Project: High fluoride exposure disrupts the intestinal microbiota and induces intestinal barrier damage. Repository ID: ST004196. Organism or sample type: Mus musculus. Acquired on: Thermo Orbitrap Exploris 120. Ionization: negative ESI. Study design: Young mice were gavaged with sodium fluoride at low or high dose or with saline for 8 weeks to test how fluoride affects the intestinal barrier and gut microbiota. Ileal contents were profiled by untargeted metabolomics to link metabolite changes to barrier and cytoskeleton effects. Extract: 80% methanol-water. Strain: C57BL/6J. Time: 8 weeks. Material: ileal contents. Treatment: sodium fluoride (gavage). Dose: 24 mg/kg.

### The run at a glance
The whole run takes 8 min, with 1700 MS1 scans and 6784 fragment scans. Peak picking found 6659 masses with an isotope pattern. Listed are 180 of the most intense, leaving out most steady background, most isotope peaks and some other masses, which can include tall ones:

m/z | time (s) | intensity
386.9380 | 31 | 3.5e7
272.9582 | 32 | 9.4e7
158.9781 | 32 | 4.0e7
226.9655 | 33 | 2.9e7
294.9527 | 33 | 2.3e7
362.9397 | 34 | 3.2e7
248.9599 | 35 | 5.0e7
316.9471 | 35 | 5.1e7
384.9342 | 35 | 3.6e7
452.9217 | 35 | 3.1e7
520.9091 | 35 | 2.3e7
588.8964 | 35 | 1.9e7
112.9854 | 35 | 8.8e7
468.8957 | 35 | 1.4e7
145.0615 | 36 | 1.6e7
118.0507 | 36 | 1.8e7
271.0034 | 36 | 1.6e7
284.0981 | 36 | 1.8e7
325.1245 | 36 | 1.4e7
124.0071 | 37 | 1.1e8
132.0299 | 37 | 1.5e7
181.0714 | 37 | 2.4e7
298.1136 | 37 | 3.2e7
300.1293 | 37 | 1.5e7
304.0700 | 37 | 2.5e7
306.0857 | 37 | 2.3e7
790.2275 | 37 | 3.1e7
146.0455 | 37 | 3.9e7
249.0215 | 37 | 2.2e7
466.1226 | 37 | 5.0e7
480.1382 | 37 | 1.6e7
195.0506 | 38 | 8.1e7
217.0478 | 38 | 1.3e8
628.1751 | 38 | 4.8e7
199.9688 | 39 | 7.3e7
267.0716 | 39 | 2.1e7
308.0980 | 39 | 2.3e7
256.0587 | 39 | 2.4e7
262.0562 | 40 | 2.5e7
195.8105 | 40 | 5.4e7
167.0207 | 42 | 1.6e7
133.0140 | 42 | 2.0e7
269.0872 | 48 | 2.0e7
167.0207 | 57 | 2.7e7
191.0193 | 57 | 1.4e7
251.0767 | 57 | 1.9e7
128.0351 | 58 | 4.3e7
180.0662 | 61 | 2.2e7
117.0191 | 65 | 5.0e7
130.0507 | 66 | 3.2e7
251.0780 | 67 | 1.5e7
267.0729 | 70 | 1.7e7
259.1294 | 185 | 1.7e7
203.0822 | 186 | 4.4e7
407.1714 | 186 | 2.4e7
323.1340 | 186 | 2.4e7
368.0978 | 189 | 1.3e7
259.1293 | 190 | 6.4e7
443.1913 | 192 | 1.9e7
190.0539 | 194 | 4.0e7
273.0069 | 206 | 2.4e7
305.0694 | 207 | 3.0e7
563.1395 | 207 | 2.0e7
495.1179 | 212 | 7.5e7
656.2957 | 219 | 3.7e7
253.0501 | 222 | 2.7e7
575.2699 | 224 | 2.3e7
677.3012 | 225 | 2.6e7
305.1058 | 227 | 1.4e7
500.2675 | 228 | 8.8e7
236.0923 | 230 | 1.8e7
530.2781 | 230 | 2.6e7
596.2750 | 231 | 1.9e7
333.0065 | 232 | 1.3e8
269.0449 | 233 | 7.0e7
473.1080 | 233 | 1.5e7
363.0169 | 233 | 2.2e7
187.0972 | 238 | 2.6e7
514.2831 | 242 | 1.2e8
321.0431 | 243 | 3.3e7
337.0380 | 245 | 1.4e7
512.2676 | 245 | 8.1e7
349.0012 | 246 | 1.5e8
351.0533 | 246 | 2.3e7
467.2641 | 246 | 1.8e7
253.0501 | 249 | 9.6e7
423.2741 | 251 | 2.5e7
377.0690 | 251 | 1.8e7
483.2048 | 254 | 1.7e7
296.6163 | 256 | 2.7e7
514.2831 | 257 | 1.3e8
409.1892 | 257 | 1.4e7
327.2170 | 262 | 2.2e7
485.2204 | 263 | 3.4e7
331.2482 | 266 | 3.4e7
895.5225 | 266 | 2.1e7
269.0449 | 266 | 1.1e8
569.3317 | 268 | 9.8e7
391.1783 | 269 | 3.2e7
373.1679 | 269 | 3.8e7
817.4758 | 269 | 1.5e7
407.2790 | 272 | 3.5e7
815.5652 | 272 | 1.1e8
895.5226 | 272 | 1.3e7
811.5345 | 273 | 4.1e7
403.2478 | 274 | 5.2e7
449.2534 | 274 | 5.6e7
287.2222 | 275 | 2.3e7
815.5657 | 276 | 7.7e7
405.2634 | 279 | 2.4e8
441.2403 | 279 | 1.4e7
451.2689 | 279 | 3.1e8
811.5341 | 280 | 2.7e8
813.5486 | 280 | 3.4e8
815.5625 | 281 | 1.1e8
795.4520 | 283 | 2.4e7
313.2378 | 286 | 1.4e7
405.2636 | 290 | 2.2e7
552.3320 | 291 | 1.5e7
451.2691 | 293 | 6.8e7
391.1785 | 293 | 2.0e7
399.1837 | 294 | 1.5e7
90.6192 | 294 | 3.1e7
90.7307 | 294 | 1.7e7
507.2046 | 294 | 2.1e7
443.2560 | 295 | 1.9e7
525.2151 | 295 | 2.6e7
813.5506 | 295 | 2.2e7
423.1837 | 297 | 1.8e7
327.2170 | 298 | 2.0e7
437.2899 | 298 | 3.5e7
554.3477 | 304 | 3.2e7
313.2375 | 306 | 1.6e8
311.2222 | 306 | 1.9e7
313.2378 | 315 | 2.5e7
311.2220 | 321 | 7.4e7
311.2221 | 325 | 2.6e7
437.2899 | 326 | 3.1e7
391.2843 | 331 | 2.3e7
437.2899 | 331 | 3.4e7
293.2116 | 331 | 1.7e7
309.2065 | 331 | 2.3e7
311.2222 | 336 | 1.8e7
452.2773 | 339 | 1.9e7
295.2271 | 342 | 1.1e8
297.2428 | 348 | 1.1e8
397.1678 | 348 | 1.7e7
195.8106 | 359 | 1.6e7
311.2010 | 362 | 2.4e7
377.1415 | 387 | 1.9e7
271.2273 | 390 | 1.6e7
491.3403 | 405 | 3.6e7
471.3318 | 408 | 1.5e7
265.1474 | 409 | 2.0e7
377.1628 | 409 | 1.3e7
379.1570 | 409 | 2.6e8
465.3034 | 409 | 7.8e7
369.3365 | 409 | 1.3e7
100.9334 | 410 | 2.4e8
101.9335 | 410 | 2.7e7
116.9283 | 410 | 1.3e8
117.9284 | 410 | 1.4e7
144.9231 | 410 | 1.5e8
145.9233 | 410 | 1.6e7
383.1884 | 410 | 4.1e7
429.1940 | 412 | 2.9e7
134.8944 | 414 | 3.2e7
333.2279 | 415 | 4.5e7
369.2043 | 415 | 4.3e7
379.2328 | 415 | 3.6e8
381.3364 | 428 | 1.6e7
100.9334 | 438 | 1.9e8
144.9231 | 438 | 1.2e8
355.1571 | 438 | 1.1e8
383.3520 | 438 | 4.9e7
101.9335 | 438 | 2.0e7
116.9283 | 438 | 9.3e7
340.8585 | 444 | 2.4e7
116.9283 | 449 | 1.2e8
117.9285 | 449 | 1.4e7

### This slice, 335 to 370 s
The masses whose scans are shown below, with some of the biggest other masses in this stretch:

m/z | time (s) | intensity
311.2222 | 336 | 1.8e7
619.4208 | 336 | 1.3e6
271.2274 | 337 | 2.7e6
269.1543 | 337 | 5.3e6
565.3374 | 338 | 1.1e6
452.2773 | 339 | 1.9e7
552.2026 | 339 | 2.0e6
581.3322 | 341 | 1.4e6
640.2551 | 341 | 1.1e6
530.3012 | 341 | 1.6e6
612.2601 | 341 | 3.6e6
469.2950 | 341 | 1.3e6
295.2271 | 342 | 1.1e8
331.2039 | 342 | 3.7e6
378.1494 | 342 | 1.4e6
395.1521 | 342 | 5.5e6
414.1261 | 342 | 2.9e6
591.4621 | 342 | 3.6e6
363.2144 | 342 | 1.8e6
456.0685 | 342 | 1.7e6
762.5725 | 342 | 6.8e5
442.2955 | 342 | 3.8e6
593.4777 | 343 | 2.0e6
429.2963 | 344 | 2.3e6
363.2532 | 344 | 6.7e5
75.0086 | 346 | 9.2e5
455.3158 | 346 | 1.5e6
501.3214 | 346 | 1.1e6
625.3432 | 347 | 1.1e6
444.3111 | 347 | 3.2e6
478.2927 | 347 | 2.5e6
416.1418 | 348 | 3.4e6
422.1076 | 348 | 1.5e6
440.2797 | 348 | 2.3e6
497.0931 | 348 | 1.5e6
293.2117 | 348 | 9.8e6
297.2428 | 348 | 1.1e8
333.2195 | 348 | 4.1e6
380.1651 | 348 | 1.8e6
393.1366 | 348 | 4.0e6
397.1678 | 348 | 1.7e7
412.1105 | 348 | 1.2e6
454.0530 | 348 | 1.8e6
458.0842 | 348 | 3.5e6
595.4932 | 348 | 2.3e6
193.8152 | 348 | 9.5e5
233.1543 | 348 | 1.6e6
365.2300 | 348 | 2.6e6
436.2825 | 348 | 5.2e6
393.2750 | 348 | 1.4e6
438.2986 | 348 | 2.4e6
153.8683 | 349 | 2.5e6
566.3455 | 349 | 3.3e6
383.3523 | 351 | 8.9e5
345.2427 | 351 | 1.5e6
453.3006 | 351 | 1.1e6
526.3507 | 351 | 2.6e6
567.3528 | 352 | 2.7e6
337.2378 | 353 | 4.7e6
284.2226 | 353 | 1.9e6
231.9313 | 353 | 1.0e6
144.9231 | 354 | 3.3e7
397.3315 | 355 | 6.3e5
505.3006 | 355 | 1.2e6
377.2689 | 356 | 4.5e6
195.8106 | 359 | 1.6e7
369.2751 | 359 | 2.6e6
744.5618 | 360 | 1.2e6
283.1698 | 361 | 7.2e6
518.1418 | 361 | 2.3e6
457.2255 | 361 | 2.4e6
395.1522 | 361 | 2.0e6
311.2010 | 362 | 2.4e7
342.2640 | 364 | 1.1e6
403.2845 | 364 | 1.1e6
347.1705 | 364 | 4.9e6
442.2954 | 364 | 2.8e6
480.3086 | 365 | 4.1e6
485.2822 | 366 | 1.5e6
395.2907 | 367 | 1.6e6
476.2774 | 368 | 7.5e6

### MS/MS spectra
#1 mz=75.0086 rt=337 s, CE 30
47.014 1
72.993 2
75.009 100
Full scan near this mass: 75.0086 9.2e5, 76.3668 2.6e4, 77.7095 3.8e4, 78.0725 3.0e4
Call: The ion is C2H3O3-. A better scan would help confirm this.

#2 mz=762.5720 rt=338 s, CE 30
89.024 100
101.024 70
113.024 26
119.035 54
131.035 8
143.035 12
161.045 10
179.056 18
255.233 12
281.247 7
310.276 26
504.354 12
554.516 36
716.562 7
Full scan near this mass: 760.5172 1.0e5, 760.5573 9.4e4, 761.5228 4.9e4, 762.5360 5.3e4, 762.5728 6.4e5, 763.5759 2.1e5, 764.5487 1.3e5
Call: The ion is C41H80NO11-. Confidence 0.97.
Peaks: 89.024 = C3H5O3- | 101.024 = C4H5O3- | 113.024 = C5H5O3- | 119.035 = C4H7O4- | 131.035 = C5H7O4- | 143.035 = C6H7O4- | 161.045 = C6H9O5- | 179.056 = C6H11O6- | 255.233 = C16H31O2- | 504.354 = C26H50NO8- | 554.516 = C34H68NO4-

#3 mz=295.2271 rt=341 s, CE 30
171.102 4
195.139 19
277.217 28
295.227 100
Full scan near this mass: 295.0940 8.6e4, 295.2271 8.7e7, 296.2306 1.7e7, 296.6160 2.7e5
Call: The ion is C18H31O3-. Confidence 1.00. Likely class: Fatty Acyls. Possibly formed in the source.
Peaks: 171.102 = C9H15O3- | 195.139 = C12H19O2- | 277.217 = C18H29O2- loss of H2O | 295.227 = C18H31O3- precursor

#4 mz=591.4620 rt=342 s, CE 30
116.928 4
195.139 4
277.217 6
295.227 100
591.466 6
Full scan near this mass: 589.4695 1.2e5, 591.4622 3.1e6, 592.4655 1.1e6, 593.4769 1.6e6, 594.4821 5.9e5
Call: Elutes with scan 3, and the two masses fit one molecule, C18H32O3, as [M-H]- there and [2M-H]- here. That would make the ion C36H63O6-.
Peaks: 195.139 = C12H19O2- | 277.217 = C18H29O2- | 295.227 = C18H31O3- | 591.466 = C36H63O6- precursor

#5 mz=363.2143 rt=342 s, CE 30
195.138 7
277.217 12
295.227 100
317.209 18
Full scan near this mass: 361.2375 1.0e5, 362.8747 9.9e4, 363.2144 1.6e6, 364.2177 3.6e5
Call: Comes out with scan 3, and together they fit one molecule, C18H32O3, as [M-H]- there and [M-H+HCOONa]- here. The ion is then C19H32NaO5-.
Peaks: 195.138 = C12H19O2- | 277.217 = C18H29O2- loss of CH3NaO3 | 295.227 = C18H31O3- loss of CHNaO2 | 317.209 = C18H30NaO3- loss of CH2O2

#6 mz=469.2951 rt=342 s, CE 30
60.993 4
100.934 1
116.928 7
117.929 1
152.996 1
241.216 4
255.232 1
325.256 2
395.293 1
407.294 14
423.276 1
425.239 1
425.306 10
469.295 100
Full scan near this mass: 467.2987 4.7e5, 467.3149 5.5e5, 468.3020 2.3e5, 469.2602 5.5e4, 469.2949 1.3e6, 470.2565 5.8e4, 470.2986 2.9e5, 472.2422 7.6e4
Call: Ion C29H41O5-, likely [M-H]- of C29H42O5; structure open. Confidence 0.97.
Peaks: 60.993 = CHO3- | 241.216 = C15H29O2- | 255.232 = C16H31O2- | 407.294 = C28H39O2- loss of CH2O3 | 425.306 = C28H41O3- loss of CO2 | 469.295 = C29H41O5- precursor

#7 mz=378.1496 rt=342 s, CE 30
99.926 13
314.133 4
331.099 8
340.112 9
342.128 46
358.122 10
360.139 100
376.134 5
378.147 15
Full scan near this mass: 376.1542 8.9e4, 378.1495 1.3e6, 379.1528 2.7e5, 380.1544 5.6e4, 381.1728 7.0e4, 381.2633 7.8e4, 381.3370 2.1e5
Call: Precursor loses H2O to 360.139, 2 H2O to 342.128. Formula candidates: C26H20NO2-, score 0.79; C18H24N3O4S-, score 0.20. Top candidate: [M-H]- of C26H21NO2. Assuming C26H20NO2-: peaks explained: 360.139 C26H18NO-, 342.128 C26H16N-.

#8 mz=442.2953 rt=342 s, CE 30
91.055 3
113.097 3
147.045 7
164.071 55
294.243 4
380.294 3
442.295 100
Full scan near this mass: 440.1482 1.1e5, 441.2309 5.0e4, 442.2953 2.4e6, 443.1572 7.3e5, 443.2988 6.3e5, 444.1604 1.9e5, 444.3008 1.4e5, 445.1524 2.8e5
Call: Ion C27H40NO4-, likely [M-H]- of C27H41NO4; structure open. Confidence 0.98.
Peaks: 91.055 = C7H7- | 113.097 = C7H13O- | 147.045 = C9H7O2- | 164.071 = C9H10NO2- | 294.243 = C18H32NO2- | 380.294 = C26H38NO- loss of CH2O3 | 442.295 = C27H40NO4- precursor

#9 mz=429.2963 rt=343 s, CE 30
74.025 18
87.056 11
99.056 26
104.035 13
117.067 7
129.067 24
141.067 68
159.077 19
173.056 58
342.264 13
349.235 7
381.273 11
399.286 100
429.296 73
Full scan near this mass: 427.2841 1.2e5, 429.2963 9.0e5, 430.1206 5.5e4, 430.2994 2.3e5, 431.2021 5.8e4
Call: Ion C22H41N2O6-, likely [M-H]- of C22H42N2O6; structure open. Confidence 0.99. Likely class: Carboxylic acids and derivatives.
Ranked candidates for C22H42N2O6 [M-H]-: 24% N-3-hydroxy-13-methyl-hexadecanoyl glycyl-serine, CC(C)CCCCCCCCCCCC(O)CC(=O)NCC(=O)NC(CO)C(=O)O | 8% CCCCCCCCCCCCCCC(O)CC(=O)NCC(=O)NC(CO)C(=O)O (in silico) | 68% not listed
Peaks: 74.025 = C2H4NO2- | 87.056 = C3H7N2O- | 99.056 = C4H7N2O- | 104.035 = C3H6NO3- | 117.067 = C4H9N2O2- | 129.067 = C5H9N2O2- | 141.067 = C6H9N2O2- | 159.077 = C6H11N2O3- | 173.056 = C6H9N2O4- | 342.264 = C19H36NO4- loss of C3H5NO2 | 399.286 = C21H39N2O5- loss of CH2O | 429.296 = C22H41N2O6- precursor

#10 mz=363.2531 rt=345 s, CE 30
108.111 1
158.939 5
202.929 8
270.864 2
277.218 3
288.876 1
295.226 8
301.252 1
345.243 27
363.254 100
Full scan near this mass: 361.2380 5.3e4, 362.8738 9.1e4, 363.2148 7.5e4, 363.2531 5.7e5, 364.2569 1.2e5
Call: Ion C22H35O4-, likely [M-H]- of C22H36O4; structure open. Confidence 0.97.
Ranked candidates for C22H36O4 [M-H]-: 12% O=C(O)CCCCCCCCCCCCCCCc1c(O)cccc1O (in silico) | 5% 18-(5-oxo-2H-furan-3-yl)octadec-9-enoic acid, O=C(O)CCCCCCCC=CCCCCCCCCC1=CC(=O)OC1 | 83% not listed
Peaks: 295.226 = C18H31O3- loss of C4H4O | 345.243 = C22H33O3- loss of H2O | 363.254 = C22H35O4- precursor

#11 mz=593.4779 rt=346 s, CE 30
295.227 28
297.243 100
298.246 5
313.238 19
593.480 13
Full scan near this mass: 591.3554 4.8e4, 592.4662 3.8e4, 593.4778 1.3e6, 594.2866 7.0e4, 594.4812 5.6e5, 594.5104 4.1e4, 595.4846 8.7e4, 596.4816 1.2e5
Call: The ion is C36H65O6-. Confidence 1.00.
Peaks: 295.227 = C18H31O3- | 297.243 = C18H33O3- | 313.238 = C18H33O4- | 593.480 = C36H65O6- precursor

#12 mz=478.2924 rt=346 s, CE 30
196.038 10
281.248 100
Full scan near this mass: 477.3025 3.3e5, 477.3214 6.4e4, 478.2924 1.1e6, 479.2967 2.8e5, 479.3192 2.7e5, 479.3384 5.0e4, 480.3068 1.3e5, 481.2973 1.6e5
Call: Fragments are those of a lysophosphatidylethanolamine. Mass fits LPE 18:1, C23H46NO7P, as [M-H]-.
Peaks: 196.038 = C5H11NO5P- | 281.248 = C18H33O2-

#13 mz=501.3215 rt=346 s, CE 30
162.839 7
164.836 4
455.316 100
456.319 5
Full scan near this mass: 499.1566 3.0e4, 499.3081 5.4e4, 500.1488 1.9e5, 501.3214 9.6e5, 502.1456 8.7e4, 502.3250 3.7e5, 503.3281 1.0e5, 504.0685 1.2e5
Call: The ion is C30H45O6-. Confidence 0.99.
Peaks: 455.316 = C29H43O4- loss of CH2O2

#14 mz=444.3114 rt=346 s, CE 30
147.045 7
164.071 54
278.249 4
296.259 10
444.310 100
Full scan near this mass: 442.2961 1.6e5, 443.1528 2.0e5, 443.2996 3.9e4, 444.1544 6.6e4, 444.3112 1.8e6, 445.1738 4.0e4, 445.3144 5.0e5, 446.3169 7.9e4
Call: Ion C27H42NO4-, likely [M-H]- of C27H43NO4; structure open. Confidence 0.99.
Peaks: 147.045 = C9H7O2- | 164.071 = C9H10NO2- | 278.249 = C18H32NO- | 296.259 = C18H34NO2- | 444.310 = C27H42NO4- precursor

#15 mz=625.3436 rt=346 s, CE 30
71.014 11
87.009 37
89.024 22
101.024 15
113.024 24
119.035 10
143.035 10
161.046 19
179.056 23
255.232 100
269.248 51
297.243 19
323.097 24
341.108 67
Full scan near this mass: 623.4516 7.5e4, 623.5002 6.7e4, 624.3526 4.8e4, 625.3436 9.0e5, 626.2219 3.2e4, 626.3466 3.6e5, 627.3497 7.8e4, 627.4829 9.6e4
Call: Ion C29H53O14-, likely [M+HCOO]- of C28H52O12; structure open. Confidence 0.98.
Ranked candidates for C28H52O12 [M+HCOO]-: 8% alpha,alpha'-Trehalose 6-palmitate, CCCCCCCCCCCCCCCC(=O)OCC1OC(OC2OC(CO)C(O)C(O)C2O)C(O)C(O)C1O | 5% CCCCCCCCCCCCCCCC(=O)OC1C(O)C(CO)OC(OC2OC(CO)C(O)C(O)C2O)C1O | 4% CCCCCCCCCCCCCCCC(=O)OC1C(CO)OC(OC2(CO)OC(CO)C(O)C2O)C(O)C1O | 4% CCCCCCCCCCCCCCCC(=O)OCC1OC(CO)(OC2OC(CO)C(O)C(O)C2O)C(O)C1O | 3% CCCCCCCCCCCCCCCC(=O)OC1C(O)C(CO)OC1(CO)OC1OC(CO)C(O)C(O)C1O | 76% not listed
Peaks: 71.014 = C3H3O2- | 87.009 = C3H3O3- | 89.024 = C3H5O3- | 101.024 = C4H5O3- | 113.024 = C5H5O3- | 119.035 = C4H7O4- | 143.035 = C6H7O4- | 161.046 = C6H9O5- | 179.056 = C6H11O6- | 255.232 = C16H31O2- | 269.248 = C17H33O2- | 297.243 = C18H33O3- | 323.097 = C12H19O10- | 341.108 = C12H21O11-

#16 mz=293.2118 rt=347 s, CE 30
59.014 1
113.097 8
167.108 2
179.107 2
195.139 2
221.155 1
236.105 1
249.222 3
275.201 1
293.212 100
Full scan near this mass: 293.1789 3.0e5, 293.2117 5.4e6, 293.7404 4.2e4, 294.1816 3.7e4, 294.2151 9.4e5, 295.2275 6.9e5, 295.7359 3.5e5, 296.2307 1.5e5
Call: Tentative: FA 18:3;O (C18H30O3, [M-H]-). Only the carbons, unsaturation and extra oxygens of the chain are known.
Peaks: 59.014 = C2H3O2- | 113.097 = C7H13O- | 167.108 = C10H15O2- | 179.107 = C11H15O2- | 195.139 = C12H19O2- loss of C6H10O | 221.155 = C14H21O2- loss of C4H8O | 249.222 = C17H29O- loss of CO2 | 275.201 = C18H27O2- loss of H2O | 293.212 = C18H29O3- precursor

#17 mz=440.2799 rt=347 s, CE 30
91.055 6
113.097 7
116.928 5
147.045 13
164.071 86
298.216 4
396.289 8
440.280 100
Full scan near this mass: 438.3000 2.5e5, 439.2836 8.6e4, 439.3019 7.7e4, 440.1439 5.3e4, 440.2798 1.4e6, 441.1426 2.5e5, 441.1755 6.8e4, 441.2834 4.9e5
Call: Ion C27H38NO4-, likely [M-H]- of C27H39NO4; structure open. Confidence 0.94.
Peaks: 91.055 = C7H7- | 113.097 = C7H13O- | 147.045 = C9H7O2- | 164.071 = C9H10NO2- | 298.216 = C20H28NO- | 396.289 = C26H38NO2- loss of CO2 | 440.280 = C27H38NO4- precursor

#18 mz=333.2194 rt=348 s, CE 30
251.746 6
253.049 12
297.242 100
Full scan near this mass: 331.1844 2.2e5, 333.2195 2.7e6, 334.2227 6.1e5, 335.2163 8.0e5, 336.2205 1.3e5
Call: Ion C18H34ClO3-, likely [M-H]- of C18H35ClO3; structure open. Confidence 0.92.
Ranked candidates for C18H34O3 [M+Cl]-: 16% FA 18:1+1O, CCCCCCCCC1OC1CCCCCCCC(=O)O | 84% not listed
Peaks: 297.242 = C18H33O3- loss of HCl

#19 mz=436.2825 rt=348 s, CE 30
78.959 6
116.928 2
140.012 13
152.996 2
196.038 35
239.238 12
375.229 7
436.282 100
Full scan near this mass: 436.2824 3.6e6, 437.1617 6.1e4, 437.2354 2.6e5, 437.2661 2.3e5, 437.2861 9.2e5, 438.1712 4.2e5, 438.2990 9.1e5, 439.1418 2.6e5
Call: The ion is C21H43NO6P-. Confidence 1.00.
Peaks: 78.959 = O3P- | 140.012 = C2H7NO4P- | 152.996 = C3H6O5P- | 196.038 = C5H11NO5P- | 239.238 = C16H31O- | 375.229 = C19H36O5P- loss of C2H7NO | 436.282 = C21H43NO6P- precursor

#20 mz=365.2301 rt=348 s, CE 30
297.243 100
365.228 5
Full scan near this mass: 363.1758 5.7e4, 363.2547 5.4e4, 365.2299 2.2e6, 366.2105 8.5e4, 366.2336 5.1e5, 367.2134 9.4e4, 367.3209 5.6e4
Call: Best ion formula, uncertain: C19H34NaO5-. This ion alone may not settle the call. Confidence 0.85.
Peaks: 297.243 = C18H33O3- loss of CHNaO2 | 365.228 = C19H34NaO5- precursor

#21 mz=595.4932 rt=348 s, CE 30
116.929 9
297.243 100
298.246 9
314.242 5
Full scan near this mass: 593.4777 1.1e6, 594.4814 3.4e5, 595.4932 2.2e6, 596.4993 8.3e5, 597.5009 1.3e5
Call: The ion is C36H67O6-. Confidence 0.99.
Peaks: 297.243 = C18H33O3-

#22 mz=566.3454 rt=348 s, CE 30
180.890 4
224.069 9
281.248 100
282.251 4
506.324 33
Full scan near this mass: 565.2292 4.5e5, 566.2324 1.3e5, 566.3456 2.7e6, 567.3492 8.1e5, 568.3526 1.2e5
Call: Lipid: LPC 18:1 (C26H52NO7P, [M+HCOO]-).
Peaks: 224.069 = C7H15NO5P- | 281.248 = C18H33O2- | 506.324 = C25H49NO7P- loss of C2H4O2

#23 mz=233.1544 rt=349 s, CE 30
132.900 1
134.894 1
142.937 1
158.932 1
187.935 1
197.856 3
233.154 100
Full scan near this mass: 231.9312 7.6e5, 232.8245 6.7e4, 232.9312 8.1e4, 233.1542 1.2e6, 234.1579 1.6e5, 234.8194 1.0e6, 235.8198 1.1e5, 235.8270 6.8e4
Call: Best ion formula, uncertain: C15H21O2-. A better scan would help confirm this.

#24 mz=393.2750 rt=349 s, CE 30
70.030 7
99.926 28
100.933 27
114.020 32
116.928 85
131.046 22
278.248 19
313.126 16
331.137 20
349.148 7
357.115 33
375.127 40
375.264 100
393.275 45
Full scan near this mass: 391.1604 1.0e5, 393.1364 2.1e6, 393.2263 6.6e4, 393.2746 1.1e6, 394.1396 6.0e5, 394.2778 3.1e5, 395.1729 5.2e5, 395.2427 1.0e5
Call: Ion C22H37N2O4-, likely [M-H]- of C22H38N2O4; structure open. The spectrum may be mixed.

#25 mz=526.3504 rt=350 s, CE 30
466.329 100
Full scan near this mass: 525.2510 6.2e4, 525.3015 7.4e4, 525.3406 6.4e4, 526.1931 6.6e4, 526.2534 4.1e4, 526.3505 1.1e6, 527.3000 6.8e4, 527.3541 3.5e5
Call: Ion C25H53NO8P-, likely [M+HCOO]- of C24H52NO6P; structure open. Confidence 0.99.
Peaks: 466.329 = C23H49NO6P- loss of C2H4O2

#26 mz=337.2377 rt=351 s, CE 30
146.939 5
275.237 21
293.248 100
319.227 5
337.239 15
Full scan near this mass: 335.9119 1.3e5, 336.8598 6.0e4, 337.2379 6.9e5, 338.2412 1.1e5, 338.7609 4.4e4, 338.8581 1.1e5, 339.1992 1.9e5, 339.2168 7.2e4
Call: Ion C20H33O4-, likely [M-H]- of C20H34O4; structure open. Confidence 0.99.
Peaks: 275.237 = C19H31O- loss of CH2O3 | 293.248 = C19H33O2- loss of CO2 | 319.227 = C20H31O3- loss of H2O | 337.239 = C20H33O4- precursor

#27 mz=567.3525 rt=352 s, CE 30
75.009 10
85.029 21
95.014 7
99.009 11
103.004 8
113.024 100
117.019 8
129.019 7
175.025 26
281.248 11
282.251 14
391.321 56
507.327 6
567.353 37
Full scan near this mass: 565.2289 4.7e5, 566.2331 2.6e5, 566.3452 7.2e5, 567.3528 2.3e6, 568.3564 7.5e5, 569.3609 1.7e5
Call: The ion is C31H51O9-. Confidence 0.95.
Peaks: 75.009 = C2H3O3- | 85.029 = C4H5O2- | 95.014 = C5H3O2- | 99.009 = C4H3O3- | 103.004 = C3H3O4- | 113.024 = C5H5O3- | 117.019 = C4H5O4- | 129.019 = C5H5O4- | 175.025 = C6H7O6- | 281.248 = C18H33O2- | 391.321 = C25H43O3- | 567.353 = C31H51O9- precursor

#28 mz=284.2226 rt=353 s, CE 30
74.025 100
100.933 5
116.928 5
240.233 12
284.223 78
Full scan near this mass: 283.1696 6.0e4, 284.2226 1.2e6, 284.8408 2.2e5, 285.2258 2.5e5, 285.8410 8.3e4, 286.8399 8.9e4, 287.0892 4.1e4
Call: Gly-C14:0, CCCCCCCCCCCCCC(=O)NCC(=O)O or a close isomer (C16H31NO3, [M-H]-). Confidence 0.97.
Peaks: 74.025 = C2H4NO2- | 240.233 = C15H30NO- loss of CO2 | 284.223 = C16H30NO3- precursor

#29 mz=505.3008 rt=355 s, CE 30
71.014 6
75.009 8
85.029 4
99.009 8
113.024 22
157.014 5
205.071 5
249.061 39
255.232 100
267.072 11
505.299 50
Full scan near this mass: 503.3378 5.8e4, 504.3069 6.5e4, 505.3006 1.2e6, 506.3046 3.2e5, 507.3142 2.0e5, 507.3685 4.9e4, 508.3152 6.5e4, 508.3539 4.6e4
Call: The ion is C25H45O10-. Confidence 0.99. Likely class: Fatty Acyls.
Peaks: 71.014 = C3H3O2- | 75.009 = C2H3O3- | 85.029 = C4H5O2- | 99.009 = C4H3O3- | 113.024 = C5H5O3- | 157.014 = C6H5O5- | 205.071 = C8H13O6- | 249.061 = C9H13O8- | 255.232 = C16H31O2- | 267.072 = C9H15O9- | 505.299 = C25H45O10- precursor

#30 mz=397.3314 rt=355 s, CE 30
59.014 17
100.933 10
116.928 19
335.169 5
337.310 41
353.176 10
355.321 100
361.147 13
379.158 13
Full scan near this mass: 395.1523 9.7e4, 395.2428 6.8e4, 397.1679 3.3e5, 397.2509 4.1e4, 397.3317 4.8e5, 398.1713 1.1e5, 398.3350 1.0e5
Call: Precursor loses C2H2O to 355.321, C2H4O2 to 337.310. Formula candidates: C24H45O4-, score 0.83. Top candidate: [M-H]- of C24H46O4. Assuming C24H45O4-: assigned ions: 355.321 C22H43O3-, 337.310 C22H41O2-, 59.014 C2H3O2-.

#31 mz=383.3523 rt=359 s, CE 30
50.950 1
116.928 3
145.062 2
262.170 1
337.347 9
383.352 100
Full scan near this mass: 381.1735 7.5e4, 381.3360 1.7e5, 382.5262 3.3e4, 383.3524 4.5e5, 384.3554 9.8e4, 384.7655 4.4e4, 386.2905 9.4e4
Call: The ion is C24H47O3-. Confidence 0.98.
Peaks: 337.347 = C23H45O- loss of CH2O2 | 383.352 = C24H47O3- precursor

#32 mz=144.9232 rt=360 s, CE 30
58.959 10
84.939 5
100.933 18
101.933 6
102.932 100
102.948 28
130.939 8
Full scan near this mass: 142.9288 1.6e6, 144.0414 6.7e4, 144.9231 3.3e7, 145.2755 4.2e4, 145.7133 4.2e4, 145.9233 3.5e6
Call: Reads as inorganic or metal-containing ion. Confidence 0.80.

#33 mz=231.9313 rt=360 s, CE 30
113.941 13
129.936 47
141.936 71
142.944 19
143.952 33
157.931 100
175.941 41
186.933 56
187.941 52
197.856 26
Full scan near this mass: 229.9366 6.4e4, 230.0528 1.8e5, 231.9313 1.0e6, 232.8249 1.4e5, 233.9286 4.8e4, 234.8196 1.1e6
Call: Reads as inorganic or metal-containing ion. Confidence 0.80.

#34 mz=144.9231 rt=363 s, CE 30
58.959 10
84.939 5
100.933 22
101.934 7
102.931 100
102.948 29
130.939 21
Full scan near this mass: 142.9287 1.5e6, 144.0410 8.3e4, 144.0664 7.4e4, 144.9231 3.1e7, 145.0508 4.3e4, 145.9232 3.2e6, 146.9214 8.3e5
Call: Reads as inorganic or metal-containing ion. Confidence 0.80.

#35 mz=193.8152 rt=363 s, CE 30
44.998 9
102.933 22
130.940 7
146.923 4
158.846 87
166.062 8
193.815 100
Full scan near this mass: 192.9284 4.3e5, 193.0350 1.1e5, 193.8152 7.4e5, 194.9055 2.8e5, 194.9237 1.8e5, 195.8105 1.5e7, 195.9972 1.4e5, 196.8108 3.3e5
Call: Reads as inorganic or metal-containing ion. Confidence 0.80.

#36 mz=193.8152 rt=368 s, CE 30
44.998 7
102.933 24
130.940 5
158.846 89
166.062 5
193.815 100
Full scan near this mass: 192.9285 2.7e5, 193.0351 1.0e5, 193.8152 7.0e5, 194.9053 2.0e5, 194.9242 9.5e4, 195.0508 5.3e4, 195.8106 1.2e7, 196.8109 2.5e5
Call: Reads as inorganic or metal-containing ion. Confidence 0.80.

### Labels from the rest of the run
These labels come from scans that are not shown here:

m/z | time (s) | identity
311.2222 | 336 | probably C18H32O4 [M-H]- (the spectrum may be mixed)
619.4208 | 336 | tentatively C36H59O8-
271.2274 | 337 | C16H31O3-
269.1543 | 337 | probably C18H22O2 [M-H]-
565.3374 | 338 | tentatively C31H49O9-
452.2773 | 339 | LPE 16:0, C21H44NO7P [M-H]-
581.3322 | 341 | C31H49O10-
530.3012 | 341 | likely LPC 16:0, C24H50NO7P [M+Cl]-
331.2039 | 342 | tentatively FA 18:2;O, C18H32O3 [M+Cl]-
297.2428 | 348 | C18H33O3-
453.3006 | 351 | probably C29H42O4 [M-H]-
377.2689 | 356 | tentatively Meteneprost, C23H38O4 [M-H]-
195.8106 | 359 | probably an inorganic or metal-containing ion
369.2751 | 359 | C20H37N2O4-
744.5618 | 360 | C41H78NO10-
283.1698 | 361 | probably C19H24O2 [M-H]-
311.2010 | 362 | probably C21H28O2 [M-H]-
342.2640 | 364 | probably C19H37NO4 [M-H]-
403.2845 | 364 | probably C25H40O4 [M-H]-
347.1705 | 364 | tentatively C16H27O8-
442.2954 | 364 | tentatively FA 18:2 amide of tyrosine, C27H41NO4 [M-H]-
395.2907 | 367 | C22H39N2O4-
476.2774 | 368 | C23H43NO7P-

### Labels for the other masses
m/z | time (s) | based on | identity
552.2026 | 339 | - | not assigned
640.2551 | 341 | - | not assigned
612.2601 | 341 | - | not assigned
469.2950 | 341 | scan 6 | probably C29H42O5 [M-H]-
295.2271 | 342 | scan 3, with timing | probably [M-H]- of the molecule that gives 331.2039 (tentatively FA 18:2;O)
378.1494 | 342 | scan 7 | not assigned
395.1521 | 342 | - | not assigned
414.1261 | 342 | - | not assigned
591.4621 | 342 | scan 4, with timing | probably [2M-H]- of the molecule that gives 331.2039 (tentatively FA 18:2;O)
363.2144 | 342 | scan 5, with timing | probably [M-H+HCOONa]- of the molecule that gives 331.2039 (tentatively FA 18:2;O)
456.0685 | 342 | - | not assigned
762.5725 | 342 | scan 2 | C41H80NO11-
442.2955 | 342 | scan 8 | probably C27H41NO4 [M-H]-
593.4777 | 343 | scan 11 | C36H65O6-
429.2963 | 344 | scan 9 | probably C22H42N2O6 [M-H]-
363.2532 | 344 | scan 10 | probably C22H36O4 [M-H]-
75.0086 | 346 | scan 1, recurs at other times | probably C2H3O3- (perhaps background, or a peak's tail)
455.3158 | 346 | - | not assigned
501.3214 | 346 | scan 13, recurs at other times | C30H45O6- (perhaps background, or a peak's tail)
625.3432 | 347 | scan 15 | probably C28H52O12 [M+HCOO]-
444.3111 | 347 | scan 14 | probably C27H43NO4 [M-H]-
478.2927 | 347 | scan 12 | LPE 18:1, C23H46NO7P [M-H]-
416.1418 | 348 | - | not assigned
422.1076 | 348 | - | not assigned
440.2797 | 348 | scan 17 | probably C27H39NO4 [M-H]-
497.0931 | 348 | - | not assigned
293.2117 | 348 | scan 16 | tentatively FA 18:3;O or an isomer, C18H30O3 [M-H]-
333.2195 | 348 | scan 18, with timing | probably [M+Cl]- of the molecule that gives 297.2428 (C18H34O3)
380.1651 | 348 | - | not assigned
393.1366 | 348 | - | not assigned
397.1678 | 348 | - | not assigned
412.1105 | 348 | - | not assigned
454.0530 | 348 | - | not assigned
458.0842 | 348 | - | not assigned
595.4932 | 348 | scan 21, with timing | probably [2M-H]- of the molecule that gives 297.2428 (C18H34O3)
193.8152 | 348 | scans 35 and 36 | probably an inorganic or metal-containing ion
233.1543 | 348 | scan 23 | tentatively C15H21O2-
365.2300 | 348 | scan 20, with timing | probably [M-H+HCOONa]- of the molecule that gives 297.2428 (C18H34O3)
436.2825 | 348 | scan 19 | C21H43NO6P-
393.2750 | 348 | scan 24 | probably C22H38N2O4 [M-H]- (the spectrum may be mixed)
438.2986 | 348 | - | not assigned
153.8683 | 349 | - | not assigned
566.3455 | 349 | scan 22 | LPC 18:1, C26H52NO7P [M+HCOO]-
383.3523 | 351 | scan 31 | C24H47O3-
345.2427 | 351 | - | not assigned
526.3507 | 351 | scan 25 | probably C24H52NO6P [M+HCOO]-
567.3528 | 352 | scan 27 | C31H51O9-
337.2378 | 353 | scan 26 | probably C20H34O4 [M-H]-
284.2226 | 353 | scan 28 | Gly-C14:0 or an isomer, C16H31NO3 [M-H]-
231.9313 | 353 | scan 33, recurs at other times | probably an inorganic or metal-containing ion (perhaps background, or a peak's tail)
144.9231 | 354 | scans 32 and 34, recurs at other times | probably an inorganic or metal-containing ion (perhaps background, or a peak's tail)
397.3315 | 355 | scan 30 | not assigned
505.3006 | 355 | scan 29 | C25H45O10-
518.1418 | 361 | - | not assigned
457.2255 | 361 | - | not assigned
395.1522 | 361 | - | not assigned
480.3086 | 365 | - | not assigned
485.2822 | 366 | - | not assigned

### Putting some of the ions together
- At 342 s, 4 masses probably come from one molecule, tentatively FA 18:2;O (C18H32O3): 331.2039 [M+Cl]-, 295.2271 [M-H]-, 363.2144 [M-H+HCOONa]- and 591.4621 [2M-H]-.
- At 348 s, 4 masses probably come from one molecule, C18H34O3: 297.2428 [M-H]-, 333.2195 [M+Cl]-, 365.2300 [M-H+HCOONa]- and 595.4932 [2M-H]-.